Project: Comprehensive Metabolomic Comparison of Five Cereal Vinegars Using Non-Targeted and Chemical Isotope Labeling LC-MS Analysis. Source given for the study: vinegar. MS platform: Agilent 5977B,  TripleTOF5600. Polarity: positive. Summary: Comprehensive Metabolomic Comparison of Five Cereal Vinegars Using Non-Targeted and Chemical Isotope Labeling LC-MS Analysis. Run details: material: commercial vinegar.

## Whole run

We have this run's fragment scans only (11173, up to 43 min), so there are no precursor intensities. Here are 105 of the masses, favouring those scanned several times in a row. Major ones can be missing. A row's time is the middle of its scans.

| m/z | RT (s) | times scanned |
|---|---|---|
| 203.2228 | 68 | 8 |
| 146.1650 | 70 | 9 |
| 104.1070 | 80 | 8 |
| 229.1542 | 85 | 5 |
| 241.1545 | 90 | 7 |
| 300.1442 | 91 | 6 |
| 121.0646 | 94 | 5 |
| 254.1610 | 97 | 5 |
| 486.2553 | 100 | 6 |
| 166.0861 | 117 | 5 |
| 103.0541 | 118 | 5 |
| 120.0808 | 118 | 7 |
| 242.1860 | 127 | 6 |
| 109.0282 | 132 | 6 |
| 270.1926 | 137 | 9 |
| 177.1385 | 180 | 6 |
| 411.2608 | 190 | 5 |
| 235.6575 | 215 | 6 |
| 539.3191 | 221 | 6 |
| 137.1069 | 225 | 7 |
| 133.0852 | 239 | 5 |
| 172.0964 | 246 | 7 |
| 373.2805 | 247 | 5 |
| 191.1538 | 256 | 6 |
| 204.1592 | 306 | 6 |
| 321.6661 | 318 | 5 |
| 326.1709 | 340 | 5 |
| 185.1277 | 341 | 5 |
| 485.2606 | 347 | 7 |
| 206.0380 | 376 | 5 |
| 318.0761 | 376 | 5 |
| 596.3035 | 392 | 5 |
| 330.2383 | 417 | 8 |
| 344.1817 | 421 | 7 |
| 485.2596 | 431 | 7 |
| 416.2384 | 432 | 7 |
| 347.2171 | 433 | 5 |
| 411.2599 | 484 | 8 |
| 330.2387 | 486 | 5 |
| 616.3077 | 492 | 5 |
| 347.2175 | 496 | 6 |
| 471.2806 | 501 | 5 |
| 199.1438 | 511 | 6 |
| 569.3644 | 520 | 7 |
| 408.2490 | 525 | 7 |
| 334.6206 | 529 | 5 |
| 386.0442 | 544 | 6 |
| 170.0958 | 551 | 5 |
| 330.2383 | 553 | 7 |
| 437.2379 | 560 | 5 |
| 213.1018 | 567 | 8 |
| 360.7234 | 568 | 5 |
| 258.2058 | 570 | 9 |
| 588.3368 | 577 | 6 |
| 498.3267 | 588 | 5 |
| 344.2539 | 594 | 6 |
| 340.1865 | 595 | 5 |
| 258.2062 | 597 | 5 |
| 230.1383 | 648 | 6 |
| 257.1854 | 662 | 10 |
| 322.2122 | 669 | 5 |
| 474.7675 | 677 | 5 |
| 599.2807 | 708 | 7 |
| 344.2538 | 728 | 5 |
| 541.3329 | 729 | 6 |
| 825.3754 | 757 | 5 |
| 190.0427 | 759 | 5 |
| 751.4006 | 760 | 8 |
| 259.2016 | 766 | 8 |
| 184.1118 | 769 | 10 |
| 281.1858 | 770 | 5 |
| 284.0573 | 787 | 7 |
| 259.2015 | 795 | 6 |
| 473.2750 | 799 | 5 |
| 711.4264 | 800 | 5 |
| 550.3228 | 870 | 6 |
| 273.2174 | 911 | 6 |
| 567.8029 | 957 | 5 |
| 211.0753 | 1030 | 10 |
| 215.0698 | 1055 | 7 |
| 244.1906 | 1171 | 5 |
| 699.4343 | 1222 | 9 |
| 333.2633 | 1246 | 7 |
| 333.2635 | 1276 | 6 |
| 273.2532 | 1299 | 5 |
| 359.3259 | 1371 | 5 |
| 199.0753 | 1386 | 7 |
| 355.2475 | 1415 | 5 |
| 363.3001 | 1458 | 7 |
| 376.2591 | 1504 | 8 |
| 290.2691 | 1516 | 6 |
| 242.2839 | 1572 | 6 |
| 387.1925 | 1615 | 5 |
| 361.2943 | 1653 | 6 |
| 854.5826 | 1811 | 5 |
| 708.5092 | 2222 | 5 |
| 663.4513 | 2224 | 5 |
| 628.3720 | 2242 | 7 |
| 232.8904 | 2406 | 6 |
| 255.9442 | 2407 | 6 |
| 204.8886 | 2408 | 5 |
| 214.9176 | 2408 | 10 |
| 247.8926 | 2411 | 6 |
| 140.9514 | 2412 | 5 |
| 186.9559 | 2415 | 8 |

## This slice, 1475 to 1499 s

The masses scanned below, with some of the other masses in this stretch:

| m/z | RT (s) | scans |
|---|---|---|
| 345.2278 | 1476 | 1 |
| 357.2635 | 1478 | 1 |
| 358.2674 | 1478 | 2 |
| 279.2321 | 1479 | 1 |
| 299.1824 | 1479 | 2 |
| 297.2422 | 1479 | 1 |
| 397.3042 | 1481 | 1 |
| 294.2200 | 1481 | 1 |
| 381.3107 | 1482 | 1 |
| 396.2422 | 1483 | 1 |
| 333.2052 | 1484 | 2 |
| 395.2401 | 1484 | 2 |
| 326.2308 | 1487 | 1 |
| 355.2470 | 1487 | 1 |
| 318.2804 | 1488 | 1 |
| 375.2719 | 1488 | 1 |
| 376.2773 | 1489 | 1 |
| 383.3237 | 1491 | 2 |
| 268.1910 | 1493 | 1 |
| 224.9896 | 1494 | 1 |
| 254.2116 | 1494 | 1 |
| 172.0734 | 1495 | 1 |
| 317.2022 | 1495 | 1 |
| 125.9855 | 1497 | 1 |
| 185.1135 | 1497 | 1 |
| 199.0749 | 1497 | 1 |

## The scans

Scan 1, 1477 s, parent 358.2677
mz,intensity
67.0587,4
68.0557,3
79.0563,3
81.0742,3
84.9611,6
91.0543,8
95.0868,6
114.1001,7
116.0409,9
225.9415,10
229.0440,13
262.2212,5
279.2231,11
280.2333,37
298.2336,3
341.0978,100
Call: Tentative composition C20H37O5+. The selected precursor is its M+1 isotope peak.

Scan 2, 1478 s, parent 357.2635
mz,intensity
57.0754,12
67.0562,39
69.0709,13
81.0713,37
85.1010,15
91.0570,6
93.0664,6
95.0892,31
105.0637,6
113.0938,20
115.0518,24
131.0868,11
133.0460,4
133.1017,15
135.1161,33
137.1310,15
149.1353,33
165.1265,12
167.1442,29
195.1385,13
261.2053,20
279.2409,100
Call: Tentative composition C20H37O5+. Some main peaks are unassigned, so the spectrum may be mixed.

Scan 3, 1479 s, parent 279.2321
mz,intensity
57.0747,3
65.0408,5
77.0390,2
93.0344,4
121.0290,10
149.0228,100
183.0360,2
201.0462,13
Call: Tentative composition C18H31O2+. The call may need more than this one scan. Some main peaks are unassigned, so the spectrum may be mixed.

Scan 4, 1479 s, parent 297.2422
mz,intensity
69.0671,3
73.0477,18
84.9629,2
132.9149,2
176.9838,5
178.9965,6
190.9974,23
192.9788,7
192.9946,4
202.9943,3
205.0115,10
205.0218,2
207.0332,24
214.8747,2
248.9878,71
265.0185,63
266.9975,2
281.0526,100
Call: Likely siloxane background ion. Estimated probability 0.95.

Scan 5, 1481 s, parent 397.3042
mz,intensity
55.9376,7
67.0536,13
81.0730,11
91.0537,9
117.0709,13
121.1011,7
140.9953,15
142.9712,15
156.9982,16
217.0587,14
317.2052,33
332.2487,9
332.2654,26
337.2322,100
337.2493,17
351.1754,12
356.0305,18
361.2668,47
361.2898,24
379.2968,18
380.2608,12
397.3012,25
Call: Mass differences fit H2O to 379.2968. By mass alone: 121.1011 C9H13+, 117.0709 C9H9+.

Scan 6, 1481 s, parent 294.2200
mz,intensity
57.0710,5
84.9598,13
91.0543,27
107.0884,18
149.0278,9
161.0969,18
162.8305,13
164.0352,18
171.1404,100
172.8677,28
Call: By mass alone: 91.0543 C7H7+, 57.0710 C4H9+.

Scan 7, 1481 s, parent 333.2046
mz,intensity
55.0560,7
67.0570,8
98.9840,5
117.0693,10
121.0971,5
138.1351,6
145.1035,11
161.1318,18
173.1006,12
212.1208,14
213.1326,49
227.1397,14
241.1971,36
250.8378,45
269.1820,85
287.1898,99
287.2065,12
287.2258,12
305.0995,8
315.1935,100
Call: Tentative composition C20H29O4+. Some main peaks are unassigned, so the spectrum may be mixed.

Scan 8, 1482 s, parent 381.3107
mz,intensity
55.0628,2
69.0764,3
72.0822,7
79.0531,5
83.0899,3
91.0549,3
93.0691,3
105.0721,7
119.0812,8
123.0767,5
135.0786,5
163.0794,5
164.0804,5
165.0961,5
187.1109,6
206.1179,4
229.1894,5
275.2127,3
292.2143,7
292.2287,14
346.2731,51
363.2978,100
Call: Tentative composition C22H41N2O3+. The call may need more than this one scan.

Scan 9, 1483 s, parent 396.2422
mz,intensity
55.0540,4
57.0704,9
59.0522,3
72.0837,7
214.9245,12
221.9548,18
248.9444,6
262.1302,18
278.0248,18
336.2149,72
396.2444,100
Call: By mass alone: 57.0704 C4H9+, 55.0540 C4H7+.

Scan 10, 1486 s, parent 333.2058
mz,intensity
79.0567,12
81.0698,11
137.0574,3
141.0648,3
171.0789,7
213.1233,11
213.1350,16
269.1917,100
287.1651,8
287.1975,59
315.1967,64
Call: C20H29O4+; most likely C20H28O4 as [M+H]+. No structure assigned. Estimated probability 0.95.
Ranked candidates for C20H28O4 [M+H]+: Marrubiin, CC1CC2OC(=O)C3(C)CCCC(C)(C23)C1(O)CCc1ccoc1 0.32; not listed 0.68
Peak formulas, by exact mass: 81.0698: C6H9+; 269.1917: C19H25O+ loss of CH2O2 + H2O; 287.1651: C18H23O3+ loss of C2H6O; 315.1967: C20H27O3+ loss of H2O

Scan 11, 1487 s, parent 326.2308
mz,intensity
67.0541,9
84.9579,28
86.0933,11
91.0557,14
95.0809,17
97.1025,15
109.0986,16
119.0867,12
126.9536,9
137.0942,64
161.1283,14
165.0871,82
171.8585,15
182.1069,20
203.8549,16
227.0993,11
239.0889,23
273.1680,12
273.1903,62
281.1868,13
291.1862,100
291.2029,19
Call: Tentative composition C18H32NO4+. Some main peaks are unassigned, so the spectrum may be mixed.

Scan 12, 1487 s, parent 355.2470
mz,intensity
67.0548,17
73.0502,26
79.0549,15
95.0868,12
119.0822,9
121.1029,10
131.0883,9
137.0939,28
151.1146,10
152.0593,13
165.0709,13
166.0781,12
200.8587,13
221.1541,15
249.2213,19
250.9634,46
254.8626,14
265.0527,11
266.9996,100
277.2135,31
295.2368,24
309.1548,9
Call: Tentative composition C20H35O5+.

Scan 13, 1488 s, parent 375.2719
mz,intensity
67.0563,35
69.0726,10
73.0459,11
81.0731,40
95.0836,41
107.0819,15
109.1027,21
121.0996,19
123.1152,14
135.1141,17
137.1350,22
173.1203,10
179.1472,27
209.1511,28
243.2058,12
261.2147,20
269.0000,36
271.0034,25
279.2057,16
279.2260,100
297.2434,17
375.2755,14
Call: No annotation.

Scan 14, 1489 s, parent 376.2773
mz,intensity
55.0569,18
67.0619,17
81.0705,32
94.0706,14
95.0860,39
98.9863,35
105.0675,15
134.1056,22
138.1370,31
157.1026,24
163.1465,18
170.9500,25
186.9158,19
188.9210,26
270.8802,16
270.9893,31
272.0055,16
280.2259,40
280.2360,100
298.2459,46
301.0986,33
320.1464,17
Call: By mass alone: 95.0860 C7H11+, 81.0705 C6H9+.

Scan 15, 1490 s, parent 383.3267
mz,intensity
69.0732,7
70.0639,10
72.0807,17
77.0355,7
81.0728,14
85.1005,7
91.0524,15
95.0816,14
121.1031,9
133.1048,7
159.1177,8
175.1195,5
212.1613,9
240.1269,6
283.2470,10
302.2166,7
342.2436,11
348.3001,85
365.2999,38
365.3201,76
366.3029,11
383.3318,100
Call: By mass alone: 159.1177 C12H15+, 85.1005 C6H13+, 72.0807 C4H10N+.

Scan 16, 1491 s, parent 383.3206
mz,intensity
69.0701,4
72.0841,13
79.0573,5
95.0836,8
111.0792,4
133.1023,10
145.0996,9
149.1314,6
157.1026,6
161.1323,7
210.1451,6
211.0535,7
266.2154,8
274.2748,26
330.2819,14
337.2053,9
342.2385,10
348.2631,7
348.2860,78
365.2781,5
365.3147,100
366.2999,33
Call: Mass differences fit H2O + NH3 to 348.2860. By mass alone: 161.1323 C12H17+, 133.1023 C10H13+.

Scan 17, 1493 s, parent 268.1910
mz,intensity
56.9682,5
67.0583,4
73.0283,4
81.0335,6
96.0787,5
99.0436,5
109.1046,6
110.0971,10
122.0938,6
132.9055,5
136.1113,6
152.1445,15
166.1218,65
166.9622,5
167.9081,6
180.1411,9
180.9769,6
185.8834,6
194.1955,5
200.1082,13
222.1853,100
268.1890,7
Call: Mass differences fit CH2O2 to 222.1853. Candidate ion formulas, none certain: C15H26NO3+ 0.94. Top candidate: [M+H]+ of C15H25NO3. Under C15H26NO3+: assigned product ions: 222.1853 C14H24NO+, 166.1218 C10H16NO+, 152.1445 C10H18N+, 136.1113 C9H14N+, 110.0971 C7H12N+, 99.0436 C5H7O2+, 81.0335 C5H5O+, 73.0283 C3H5O2+.

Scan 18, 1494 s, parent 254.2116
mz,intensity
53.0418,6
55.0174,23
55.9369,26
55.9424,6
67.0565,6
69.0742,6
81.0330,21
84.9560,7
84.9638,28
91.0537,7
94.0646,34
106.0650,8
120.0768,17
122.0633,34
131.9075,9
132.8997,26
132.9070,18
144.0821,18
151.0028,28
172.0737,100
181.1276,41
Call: By mass alone: 55.0174 C3H3O+.

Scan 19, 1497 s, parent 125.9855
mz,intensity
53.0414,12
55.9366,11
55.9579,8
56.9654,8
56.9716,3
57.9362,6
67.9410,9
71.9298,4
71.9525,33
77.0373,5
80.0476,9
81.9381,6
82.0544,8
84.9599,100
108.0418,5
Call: Likely inorganic or metal-containing ion. Estimated probability 0.80.

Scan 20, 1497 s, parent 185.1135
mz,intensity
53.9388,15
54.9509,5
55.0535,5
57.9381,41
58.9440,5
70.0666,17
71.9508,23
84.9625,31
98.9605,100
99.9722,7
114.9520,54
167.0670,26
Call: Likely inorganic or metal-containing ion. Estimated probability 0.80.

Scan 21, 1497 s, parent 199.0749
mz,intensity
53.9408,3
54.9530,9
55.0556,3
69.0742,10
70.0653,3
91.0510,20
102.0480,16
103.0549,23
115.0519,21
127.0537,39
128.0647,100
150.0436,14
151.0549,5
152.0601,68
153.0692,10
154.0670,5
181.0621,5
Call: Tentative composition C13H11O2+. The call may need more than this one scan. Some main peaks are unassigned, so the spectrum may be mixed.

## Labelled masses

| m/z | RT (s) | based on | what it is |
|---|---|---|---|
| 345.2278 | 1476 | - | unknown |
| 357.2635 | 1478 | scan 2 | tentatively C20H37O5+ (the spectrum may be mixed) |
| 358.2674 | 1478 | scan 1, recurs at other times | perhaps an isotope peak of C20H37O5+ (perhaps background, or a peak's tail) |
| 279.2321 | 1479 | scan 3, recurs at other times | tentatively C18H31O2+ (the spectrum may be mixed) (perhaps background, or a peak's tail) |
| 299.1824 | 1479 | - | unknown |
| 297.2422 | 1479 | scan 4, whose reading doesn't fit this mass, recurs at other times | unknown (perhaps background, or a peak's tail) |
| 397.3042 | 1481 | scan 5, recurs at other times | unknown (perhaps background, or a peak's tail) |
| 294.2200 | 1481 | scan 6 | unknown |
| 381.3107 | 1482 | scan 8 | tentatively C22H41N2O3+ |
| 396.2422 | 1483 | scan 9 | unknown |
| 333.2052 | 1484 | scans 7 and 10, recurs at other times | probably C20H28O4 [M+H]+ (perhaps background, or a peak's tail) |
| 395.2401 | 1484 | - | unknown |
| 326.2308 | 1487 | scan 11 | tentatively C18H32NO4+ (the spectrum may be mixed) |
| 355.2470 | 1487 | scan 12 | tentatively C20H35O5+ |
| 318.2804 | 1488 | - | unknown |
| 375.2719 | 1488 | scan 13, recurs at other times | unknown (perhaps background, or a peak's tail) |
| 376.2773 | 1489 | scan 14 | unknown |
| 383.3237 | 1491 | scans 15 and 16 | unknown |
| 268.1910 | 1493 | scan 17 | unknown |
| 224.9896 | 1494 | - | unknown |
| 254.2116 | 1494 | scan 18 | unknown |
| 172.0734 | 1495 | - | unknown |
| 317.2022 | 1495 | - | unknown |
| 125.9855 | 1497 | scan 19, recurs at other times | probably an inorganic or metal-containing ion (perhaps background, or a peak's tail) |
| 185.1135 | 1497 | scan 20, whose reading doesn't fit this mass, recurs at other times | unknown (perhaps background, or a peak's tail) |
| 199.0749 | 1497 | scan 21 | tentatively C13H11O2+ (the spectrum may be mixed) |